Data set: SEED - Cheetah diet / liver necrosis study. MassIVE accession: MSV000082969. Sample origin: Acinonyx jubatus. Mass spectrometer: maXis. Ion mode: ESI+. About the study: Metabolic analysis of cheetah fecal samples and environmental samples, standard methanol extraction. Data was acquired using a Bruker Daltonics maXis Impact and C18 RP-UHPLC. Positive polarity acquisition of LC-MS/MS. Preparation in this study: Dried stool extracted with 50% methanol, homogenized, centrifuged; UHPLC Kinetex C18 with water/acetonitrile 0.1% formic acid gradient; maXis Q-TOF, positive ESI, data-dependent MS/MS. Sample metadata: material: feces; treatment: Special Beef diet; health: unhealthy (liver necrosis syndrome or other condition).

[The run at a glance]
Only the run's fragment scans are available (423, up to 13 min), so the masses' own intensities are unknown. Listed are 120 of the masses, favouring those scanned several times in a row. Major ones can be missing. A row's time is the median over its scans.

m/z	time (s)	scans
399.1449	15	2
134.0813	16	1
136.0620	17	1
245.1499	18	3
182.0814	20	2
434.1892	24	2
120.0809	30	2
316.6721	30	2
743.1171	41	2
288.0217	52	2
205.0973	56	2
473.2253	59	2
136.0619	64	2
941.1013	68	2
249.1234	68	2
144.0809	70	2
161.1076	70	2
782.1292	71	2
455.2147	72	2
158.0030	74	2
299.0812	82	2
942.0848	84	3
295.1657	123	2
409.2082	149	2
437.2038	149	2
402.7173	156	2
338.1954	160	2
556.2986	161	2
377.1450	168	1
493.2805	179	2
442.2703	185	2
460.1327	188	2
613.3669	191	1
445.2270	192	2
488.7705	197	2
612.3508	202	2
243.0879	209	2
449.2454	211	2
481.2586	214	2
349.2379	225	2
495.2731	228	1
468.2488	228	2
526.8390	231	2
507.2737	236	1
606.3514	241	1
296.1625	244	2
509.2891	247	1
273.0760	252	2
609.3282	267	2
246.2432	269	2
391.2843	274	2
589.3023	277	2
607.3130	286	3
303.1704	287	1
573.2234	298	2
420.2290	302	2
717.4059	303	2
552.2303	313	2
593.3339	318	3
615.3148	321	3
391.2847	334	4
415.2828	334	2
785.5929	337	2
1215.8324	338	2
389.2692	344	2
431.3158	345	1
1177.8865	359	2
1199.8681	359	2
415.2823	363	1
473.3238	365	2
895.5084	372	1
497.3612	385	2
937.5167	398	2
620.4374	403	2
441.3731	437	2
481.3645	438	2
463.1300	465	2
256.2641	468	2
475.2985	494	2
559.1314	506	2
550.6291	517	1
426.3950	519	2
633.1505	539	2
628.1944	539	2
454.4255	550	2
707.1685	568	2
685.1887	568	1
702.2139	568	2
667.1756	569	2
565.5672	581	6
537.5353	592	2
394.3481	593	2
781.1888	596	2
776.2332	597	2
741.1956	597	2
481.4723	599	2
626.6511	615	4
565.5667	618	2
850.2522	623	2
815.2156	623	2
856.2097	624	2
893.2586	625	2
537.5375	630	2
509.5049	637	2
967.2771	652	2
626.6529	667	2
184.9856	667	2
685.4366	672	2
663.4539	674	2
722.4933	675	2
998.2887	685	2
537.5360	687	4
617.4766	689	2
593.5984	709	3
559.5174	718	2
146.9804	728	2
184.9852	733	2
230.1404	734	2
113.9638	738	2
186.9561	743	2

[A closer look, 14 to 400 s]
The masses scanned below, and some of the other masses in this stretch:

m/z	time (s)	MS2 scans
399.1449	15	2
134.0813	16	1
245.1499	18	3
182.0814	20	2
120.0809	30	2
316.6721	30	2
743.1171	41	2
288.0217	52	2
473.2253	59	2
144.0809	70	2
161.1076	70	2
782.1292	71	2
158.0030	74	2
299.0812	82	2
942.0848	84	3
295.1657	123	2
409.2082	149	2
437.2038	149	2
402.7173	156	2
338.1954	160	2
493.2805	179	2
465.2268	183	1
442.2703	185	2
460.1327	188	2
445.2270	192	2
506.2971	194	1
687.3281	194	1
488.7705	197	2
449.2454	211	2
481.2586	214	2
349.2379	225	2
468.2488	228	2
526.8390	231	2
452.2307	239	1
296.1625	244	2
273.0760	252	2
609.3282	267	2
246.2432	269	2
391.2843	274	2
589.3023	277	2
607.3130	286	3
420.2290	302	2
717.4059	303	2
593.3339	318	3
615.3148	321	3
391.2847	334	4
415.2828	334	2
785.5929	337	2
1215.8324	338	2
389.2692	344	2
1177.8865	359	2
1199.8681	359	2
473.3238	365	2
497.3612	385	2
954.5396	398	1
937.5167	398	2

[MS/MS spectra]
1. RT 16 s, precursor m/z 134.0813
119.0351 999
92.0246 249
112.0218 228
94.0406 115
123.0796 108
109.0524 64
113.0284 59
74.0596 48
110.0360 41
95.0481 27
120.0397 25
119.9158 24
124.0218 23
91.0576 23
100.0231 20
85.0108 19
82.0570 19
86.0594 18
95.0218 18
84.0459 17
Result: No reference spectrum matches. No confident formula.

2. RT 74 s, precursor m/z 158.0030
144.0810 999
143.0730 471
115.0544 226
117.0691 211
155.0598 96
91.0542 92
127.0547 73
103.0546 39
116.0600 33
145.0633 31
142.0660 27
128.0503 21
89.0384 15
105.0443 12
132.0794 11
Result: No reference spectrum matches. No confident formula.

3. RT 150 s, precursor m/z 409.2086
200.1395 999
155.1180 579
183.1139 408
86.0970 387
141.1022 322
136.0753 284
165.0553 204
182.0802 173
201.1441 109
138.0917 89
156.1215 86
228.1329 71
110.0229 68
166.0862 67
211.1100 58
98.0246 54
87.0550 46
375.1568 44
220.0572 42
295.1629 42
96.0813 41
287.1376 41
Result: Tentatively Asn-Leu-Tyr, CC(C)CC(NC(=O)C(N)CC(N)=O)C(=O)NC(Cc1ccc(O)cc1)C(=O)O or a related isomer (C19H28N4O6, [M+H]+). Estimated probability 0.52. Class: Polypeptides.
Candidates for C19H28N4O6 [M+H]+, with the chance of each:
42% Asn-Leu-Tyr, CC(C)CC(NC(=O)C(N)CC(N)=O)C(=O)NC(Cc1ccc(O)cc1)C(=O)O
10% Asn-Ile-Tyr, CCC(C)C(NC(=O)C(N)CC(N)=O)C(=O)NC(Cc1ccc(O)cc1)C(=O)O
48% other
Assigned peaks:
86.0970 = C5H12N+
87.0550 = C3H7N2O+
96.0813 = C6H10N+
98.0246 = C4H4NO2+
136.0753 = C8H10NO+
138.0917 = C8H12NO+
141.1022 = C7H13N2O+
155.1180 = C8H15N2O+
165.0553 = C9H9O3+
166.0862 = C9H12NO2+
182.0802 = C7H10N4O2+•
183.1139 = C9H15N2O2+
200.1395 = C9H18N3O2+
220.0572 = C6H10N3O6+

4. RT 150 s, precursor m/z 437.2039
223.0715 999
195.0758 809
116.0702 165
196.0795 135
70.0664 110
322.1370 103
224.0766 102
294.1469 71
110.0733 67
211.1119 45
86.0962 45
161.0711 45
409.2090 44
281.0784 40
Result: Ion formula probably C20H29N4O7+. Estimated probability 0.58.
Assigned peaks:
86.0962 = C5H12N+
116.0702 = C5H10NO2+
161.0711 = C9H9N2O+
195.0758 = C9H11N2O3+
211.1119 = C15H15O+
223.0715 = C10H11N2O4+
409.2090 = C19H29N4O6+

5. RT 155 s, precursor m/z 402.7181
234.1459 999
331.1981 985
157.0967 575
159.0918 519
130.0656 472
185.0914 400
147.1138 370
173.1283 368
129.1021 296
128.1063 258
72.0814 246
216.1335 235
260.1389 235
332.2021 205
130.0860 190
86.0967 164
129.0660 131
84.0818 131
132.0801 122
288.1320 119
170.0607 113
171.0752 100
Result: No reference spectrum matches. No confident formula. By mass alone: 173.1283 C8H17N2O2+, 159.0918 C10H11N2+, 130.0860 C6H12NO2+, 130.0656 C9H8N+, 129.1021 C6H13N2O+, 129.0660 C5H9N2O2+, 86.0967 C5H12N+, 72.0814 C4H10N+. Possible markers: 159.0918 (tryptophan immonium), 130.0656 (indole methylene), 86.0967 (leucine or isoleucine immonium).

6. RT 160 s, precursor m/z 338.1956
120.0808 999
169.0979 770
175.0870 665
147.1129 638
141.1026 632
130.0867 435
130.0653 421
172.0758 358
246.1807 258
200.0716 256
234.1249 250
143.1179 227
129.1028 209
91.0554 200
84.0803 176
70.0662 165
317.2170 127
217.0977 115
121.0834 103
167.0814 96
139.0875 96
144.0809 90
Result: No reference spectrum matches. No confident formula. By mass alone: 147.1129 C6H15N2O2+, 144.0809 C10H10N+, 143.1179 C7H15N2O+, 141.1026 C7H13N2O+, 130.0867 C6H12NO2+, 130.0653 C9H8N+, 129.1028 C6H13N2O+, 120.0808 C8H10N+. Possible markers: 130.0653 (indole methylene), 120.0808 (phenylalanine immonium).

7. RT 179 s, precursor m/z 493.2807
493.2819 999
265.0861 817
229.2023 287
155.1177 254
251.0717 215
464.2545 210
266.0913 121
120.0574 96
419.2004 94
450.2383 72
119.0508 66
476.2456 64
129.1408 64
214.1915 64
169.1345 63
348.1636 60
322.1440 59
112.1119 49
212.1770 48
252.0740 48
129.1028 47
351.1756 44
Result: Likely formula C28H36N4O4 ([M+H]+, ion C28H37N4O4+). Estimated probability 0.92.
Candidates for C28H36N4O4 [M+H]+, with the chance of each:
27% O=C1C2c3cc(ccc3OC2c2ccc(O)cc2)C2CC(O)=NCCCN1CCCCNCCCN2
15% O=C1CC2NCCCNCCCCN(CCCN1)C(=O)C=Cc1ccc(O)c(c1)Oc1ccc2cc1
14% O=C1CC2NCCCNCCCCN(CCCN1)C(=O)C1c3c(cccc32)OC1c1ccc(O)cc1
44% other
Assigned peaks:
112.1119 = C7H14N+
120.0574 = C8H8O+•
129.1028 = C6H13N2O+
155.1177 = C8H15N2O+
169.1345 = C9H17N2O+
212.1770 = C11H22N3O+
214.1915 = C11H24N3O+
229.2023 = C11H25N4O+
265.0861 = C17H13O3+
322.1440 = C20H20NO3+
351.1756 = C26H23O+
450.2383 = C26H32N3O4+
464.2545 = C27H34N3O4+
493.2819 = C28H37N4O4+ (precursor)

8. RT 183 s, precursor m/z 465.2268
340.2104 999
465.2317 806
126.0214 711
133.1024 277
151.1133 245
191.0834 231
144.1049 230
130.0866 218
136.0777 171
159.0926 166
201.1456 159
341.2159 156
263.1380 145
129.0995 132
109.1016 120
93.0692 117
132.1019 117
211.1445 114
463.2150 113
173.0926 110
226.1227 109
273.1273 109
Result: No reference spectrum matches. No confident formula. By mass alone: 173.0926 C7H13N2O3+, 132.1019 C6H14NO2+, 130.0866 C6H12NO2+, 109.1016 C8H13+.

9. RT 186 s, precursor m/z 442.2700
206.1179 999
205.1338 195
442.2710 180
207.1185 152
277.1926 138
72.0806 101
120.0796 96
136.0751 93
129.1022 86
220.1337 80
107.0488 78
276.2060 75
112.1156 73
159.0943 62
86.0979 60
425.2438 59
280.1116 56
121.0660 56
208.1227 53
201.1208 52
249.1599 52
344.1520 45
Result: Likely formula C25H35N3O4 ([M+H]+, ion C25H36N3O4+). Estimated probability 0.82.
Candidates for C25H35N3O4 [M+H]+, with the chance of each:
13% NCCCCN(CCCNC(=O)CCc1ccc(O)cc1)C(=O)CCc1ccc(O)cc1 (in silico)
5% O=C(CCc1ccc(O)cc1)NCCCCNCCCNC(=O)CCc1ccc(O)cc1 (in silico)
82% other
Assigned peaks:
72.0806 = C4H10N+
107.0488 = C7H7O+
129.1022 = C6H13N2O+
136.0751 = C8H10NO+
205.1338 = C12H17N2O+
206.1179 = C12H16NO2+
220.1337 = C13H18NO2+
249.1599 = C14H21N2O2+
425.2438 = C25H33N2O4+
442.2710 = C25H36N3O4+ (precursor)

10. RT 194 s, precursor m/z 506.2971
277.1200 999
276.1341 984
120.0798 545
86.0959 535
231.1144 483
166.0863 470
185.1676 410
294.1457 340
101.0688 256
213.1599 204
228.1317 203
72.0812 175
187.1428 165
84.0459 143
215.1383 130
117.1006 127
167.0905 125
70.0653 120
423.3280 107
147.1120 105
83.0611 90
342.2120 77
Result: Likely formula C25H39N5O6 ([M+H]+, ion C25H40N5O6+). Estimated probability 0.96. Class: Polypeptides.
Candidates for C25H39N5O6 [M+H]+, with the chance of each:
20% CCC(C)C(N)C(=O)NC(C(=O)NC(CCC(N)=O)C(=O)NC(Cc1ccccc1)C(=O)O)C(C)C (in silico)
80% other
Assigned peaks:
70.0653 = C4H8N+
72.0812 = C4H10N+
83.0611 = C4H7N2+
86.0959 = C5H12N+
166.0863 = C9H12NO2+
213.1599 = C11H21N2O2+
276.1341 = C14H18N3O3+
294.1457 = C14H20N3O4+

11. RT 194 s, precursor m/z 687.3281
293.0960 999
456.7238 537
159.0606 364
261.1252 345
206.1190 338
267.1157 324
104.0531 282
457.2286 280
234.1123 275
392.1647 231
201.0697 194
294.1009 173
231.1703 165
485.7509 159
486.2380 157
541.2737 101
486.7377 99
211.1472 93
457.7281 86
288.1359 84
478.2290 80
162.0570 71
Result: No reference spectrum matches. No confident formula.

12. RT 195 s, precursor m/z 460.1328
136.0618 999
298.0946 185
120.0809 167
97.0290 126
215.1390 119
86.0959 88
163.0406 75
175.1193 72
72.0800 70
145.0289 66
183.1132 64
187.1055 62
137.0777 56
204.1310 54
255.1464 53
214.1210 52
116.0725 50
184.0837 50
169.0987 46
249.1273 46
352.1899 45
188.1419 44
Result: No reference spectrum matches. No confident formula. By mass alone: 136.0618 C5H6N5+, 120.0809 C8H10N+, 97.0290 C5H5O2+. Possible markers: 136.0618 (protonated adenine), 120.0809 (phenylalanine immonium).

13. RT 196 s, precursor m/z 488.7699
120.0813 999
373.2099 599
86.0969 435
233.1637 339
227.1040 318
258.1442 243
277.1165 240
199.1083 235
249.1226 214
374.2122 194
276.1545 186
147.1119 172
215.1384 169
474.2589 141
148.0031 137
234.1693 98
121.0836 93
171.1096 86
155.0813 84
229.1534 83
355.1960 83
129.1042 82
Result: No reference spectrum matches. No confident formula. By mass alone: 155.0813 C7H11N2O2+, 120.0813 C8H10N+, 86.0969 C5H12N+. Possible markers: 120.0813 (phenylalanine immonium), 86.0969 (leucine or isoleucine immonium).

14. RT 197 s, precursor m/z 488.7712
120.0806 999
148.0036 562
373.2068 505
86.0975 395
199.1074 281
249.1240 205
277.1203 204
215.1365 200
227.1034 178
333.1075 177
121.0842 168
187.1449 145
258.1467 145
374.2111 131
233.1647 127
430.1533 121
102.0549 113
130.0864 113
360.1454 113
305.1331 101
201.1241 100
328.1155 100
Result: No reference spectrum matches. No confident formula. By mass alone: 130.0864 C6H12NO2+, 120.0806 C8H10N+, 102.0549 C4H8NO2+. Possible markers: 120.0806 (phenylalanine immonium).

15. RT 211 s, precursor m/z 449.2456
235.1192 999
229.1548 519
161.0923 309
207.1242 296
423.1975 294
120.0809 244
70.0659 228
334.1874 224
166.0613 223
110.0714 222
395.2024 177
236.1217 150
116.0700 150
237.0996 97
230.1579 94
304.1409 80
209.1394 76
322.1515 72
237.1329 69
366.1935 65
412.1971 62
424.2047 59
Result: Reads as magnesium adduct ion (MgC17H37N4O8+). Estimated probability 0.81.

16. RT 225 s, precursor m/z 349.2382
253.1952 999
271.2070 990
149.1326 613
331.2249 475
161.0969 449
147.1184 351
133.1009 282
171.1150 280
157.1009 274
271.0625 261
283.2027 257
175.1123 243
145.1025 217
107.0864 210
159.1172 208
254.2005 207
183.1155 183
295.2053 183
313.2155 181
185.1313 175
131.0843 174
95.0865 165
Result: Likely formula C21H32O4 ([M+H]+, ion C21H33O4+). Estimated probability 0.80.
Candidates for C21H32O4 [M+H]+, with the chance of each:
44% CC(=O)C1(O)CCC2C3CCC4CC(O)CCC4(C)C3C(=O)CC21C
30% Alfadolone, CC12CC(=O)C3C(CCC4CC(O)CCC43C)C1CCC2C(=O)CO
6% CC(=O)C1(O)CCC2C3CC(=O)C4CC(O)CCC4(C)C3CCC21C
20% other
Assigned peaks:
95.0865 = C7H11+
107.0864 = C8H11+
133.1009 = C10H13+
149.1326 = C11H17+
157.1009 = C12H13+
159.1172 = C12H15+
161.0969 = C11H13O+
175.1123 = C12H15O+
253.1952 = C19H25+
271.2070 = C19H27O+
295.2053 = C21H27O+

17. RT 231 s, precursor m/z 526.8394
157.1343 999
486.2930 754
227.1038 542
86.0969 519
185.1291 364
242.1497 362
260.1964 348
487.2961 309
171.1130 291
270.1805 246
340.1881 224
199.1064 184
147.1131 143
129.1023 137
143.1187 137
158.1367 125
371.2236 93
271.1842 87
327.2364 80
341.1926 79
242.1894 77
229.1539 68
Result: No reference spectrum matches. No confident formula. By mass alone: 171.1130 C8H15N2O2+, 157.1343 C8H17N2O+, 147.1131 C6H15N2O2+, 129.1023 C6H13N2O+, 86.0969 C5H12N+. Possible markers: 86.0969 (leucine or isoleucine immonium).

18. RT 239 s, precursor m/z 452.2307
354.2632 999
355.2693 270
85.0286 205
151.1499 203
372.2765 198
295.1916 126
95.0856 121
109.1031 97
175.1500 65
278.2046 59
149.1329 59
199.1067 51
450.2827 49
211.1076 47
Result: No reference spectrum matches. Tentative formulas, best first: C18H39NNaO8S+, score 0.76. Top candidate: [M+Na]+ of C18H39NO8S. Under C18H39NNaO8S+: peaks explained: 354.2632 C18H37NNaO4+, 295.1916 C17H27O4+, 149.1329 C11H17+, 95.0856 C7H11+, 85.0286 C4H5O2+.

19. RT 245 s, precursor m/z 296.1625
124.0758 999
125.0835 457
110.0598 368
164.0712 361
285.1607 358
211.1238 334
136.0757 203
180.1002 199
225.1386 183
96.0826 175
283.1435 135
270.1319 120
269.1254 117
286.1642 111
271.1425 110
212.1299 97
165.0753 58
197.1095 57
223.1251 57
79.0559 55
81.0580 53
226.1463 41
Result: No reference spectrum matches. Tentative formulas, best first: C12H27NO5P+, score 0.19. By mass alone: 136.0757 C8H10NO+, 124.0758 C7H10NO+, 110.0598 C6H8NO+. Possible markers: 136.0757 (tyrosine immonium).

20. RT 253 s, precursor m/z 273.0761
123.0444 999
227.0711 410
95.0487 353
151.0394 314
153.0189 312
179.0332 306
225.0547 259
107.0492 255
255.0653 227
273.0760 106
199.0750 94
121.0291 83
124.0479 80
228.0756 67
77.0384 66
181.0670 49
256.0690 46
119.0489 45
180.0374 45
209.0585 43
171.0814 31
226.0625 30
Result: Tentatively BIDD:ER0071, O=C1c2c(O)cc(O)cc2OCC1c1ccc(O)cc1 (C15H12O5, [M+H]+). Estimated probability 0.51. Class: Isoflavonoids.
Candidates for C15H12O5 [M+H]+, with the chance of each:
51% BIDD:ER0071, O=C1c2c(O)cc(O)cc2OCC1c1ccc(O)cc1
18% 6-Hydroxydihydrodaidzein, O=C1c2cc(O)c(O)cc2OCC1c1ccc(O)cc1
5% 8-Hydroxydihydrodaidzein, O=C1c2ccc(O)c(O)c2OCC1c1ccc(O)cc1
4% 7,8-dihydroxy-3-(4-hydroxyphenyl)-3,4-dihydrochromen-2-one, O=C1Oc2c(ccc(O)c2O)CC1c1ccc(O)cc1
22% other
Assigned peaks:
77.0384 = C6H5+
95.0487 = C6H7O+
107.0492 = C7H7O+
119.0489 = C8H7O+
121.0291 = C7H5O2+
123.0444 = C7H7O2+
151.0394 = C8H7O3+
153.0189 = C7H5O4+
199.0750 = C13H11O2+
225.0547 = C14H9O3+
227.0711 = C14H11O3+
255.0653 = C15H11O4+
273.0760 = C15H13O5+ (precursor)

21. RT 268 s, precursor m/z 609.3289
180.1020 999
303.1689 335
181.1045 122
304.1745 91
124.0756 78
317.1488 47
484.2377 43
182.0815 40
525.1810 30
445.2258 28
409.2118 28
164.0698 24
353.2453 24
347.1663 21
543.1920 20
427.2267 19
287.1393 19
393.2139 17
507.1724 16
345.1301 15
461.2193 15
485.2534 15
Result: Likely formula C33H44N4O7 ([M+H]+, ion C33H45N4O7+). Estimated probability 0.86. Class: Tetrapyrroles and derivatives.
Assigned peaks:
124.0756 = C7H10NO+
180.1020 = C10H14NO2+

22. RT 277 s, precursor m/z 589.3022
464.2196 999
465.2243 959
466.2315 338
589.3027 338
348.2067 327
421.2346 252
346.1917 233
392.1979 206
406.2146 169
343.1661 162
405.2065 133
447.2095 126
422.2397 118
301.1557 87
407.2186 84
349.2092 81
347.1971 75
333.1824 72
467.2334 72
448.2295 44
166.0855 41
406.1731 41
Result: Likely formula C33H40N4O6 ([M+H]+, ion C33H41N4O6+). Estimated probability 0.86. Class: Tetrapyrroles and derivatives.
Candidates for C33H40N4O6 [M+H]+, with the chance of each:
13% CC=C1C(=CC2=NC(=Cc3[nH]c(CC4NC(=O)C(CC)=C4C)c(C)c3CCC(=O)O)C(CCC(=O)O)=C2C)NC(=O)C1C (in silico)
87% other
Assigned peaks:
301.1557 = C17H21N2O3+
333.1824 = C18H25N2O4+
343.1661 = C19H23N2O4+
346.1917 = C22H24N3O+
348.2067 = C22H26N3O+
392.1979 = C23H26N3O3+
405.2065 = C26H29O4+
421.2346 = C22H33N2O6+
464.2196 = C26H30N3O5+
589.3027 = C33H41N4O6+ (precursor)

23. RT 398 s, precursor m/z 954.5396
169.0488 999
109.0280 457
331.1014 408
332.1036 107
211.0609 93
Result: Likely formula C49H76O17 ([M+NH4]+, ion C49H80NO17+).

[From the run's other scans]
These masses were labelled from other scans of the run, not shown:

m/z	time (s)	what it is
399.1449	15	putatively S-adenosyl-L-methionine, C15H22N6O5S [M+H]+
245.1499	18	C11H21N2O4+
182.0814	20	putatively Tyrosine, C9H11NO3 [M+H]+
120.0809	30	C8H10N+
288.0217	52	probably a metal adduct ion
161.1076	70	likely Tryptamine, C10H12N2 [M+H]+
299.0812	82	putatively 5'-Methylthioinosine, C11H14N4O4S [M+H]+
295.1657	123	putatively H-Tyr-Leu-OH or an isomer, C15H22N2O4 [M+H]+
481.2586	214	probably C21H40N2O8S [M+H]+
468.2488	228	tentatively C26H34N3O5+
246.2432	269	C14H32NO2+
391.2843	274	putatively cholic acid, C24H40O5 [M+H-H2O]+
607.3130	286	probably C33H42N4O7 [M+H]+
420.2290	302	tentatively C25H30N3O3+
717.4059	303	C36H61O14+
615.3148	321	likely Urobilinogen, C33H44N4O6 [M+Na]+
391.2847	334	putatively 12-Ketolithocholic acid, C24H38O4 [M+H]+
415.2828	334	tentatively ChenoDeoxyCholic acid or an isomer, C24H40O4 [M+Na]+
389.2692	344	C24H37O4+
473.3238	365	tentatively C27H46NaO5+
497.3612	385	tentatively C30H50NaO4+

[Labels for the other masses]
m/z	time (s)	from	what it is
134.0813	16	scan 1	unlabelled
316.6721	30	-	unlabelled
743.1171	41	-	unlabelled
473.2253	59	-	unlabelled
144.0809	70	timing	probably [M+H-NH3]+ of the molecule that gives 161.1076 (likely Tryptamine)
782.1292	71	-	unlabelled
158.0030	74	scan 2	unlabelled
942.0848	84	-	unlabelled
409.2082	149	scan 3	tentatively Asn-Leu-Tyr or an isomer, C19H28N4O6 [M+H]+
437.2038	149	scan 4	tentatively C20H29N4O7+
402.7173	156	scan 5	unlabelled
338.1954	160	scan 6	unlabelled
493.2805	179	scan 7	probably C28H36N4O4 [M+H]+
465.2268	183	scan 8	unlabelled
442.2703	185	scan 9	probably C25H35N3O4 [M+H]+
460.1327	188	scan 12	unlabelled
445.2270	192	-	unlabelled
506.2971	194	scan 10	probably C25H39N5O6 [M+H]+
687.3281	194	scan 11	unlabelled
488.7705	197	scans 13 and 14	unlabelled
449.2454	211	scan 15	probably a magnesium adduct ion
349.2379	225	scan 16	probably C21H32O4 [M+H]+
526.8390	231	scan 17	unlabelled
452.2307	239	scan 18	unlabelled
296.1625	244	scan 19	unlabelled
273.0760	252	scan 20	tentatively BIDD:ER0071, C15H12O5 [M+H]+
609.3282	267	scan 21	probably C33H44N4O7 [M+H]+
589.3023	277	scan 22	probably C33H40N4O6 [M+H]+
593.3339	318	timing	probably [M+H]+ of the molecule that gives 615.3148 (likely Urobilinogen)
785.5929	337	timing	probably [2M+H]+ of the molecule that gives 415.2828 (tentatively ChenoDeoxyCholic acid or an isomer)
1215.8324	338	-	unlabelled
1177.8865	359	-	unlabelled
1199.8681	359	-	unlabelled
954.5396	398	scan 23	probably C49H76O17 [M+NH4]+
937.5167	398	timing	probably [M+H]+ of the molecule that gives 954.5396 (C49H76O17)

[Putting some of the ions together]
- At 70 s, 2 masses probably come from one molecule, likely Tryptamine (C10H12N2): 161.1076 [M+H]+ and 144.0809 [M+H-NH3]+.
- At 321 s, 2 masses probably come from one molecule, likely Urobilinogen (C33H44N4O6): 615.3148 [M+Na]+ and 593.3339 [M+H]+.
- At 334 s, 2 masses probably come from one molecule, tentatively ChenoDeoxyCholic acid or an isomer (C24H40O4): 415.2828 [M+Na]+ and 785.5929 [2M+H]+.
- At 398 s, 2 masses probably come from one molecule, C49H76O17: 954.5396 [M+NH4]+ and 937.5167 [M+H]+.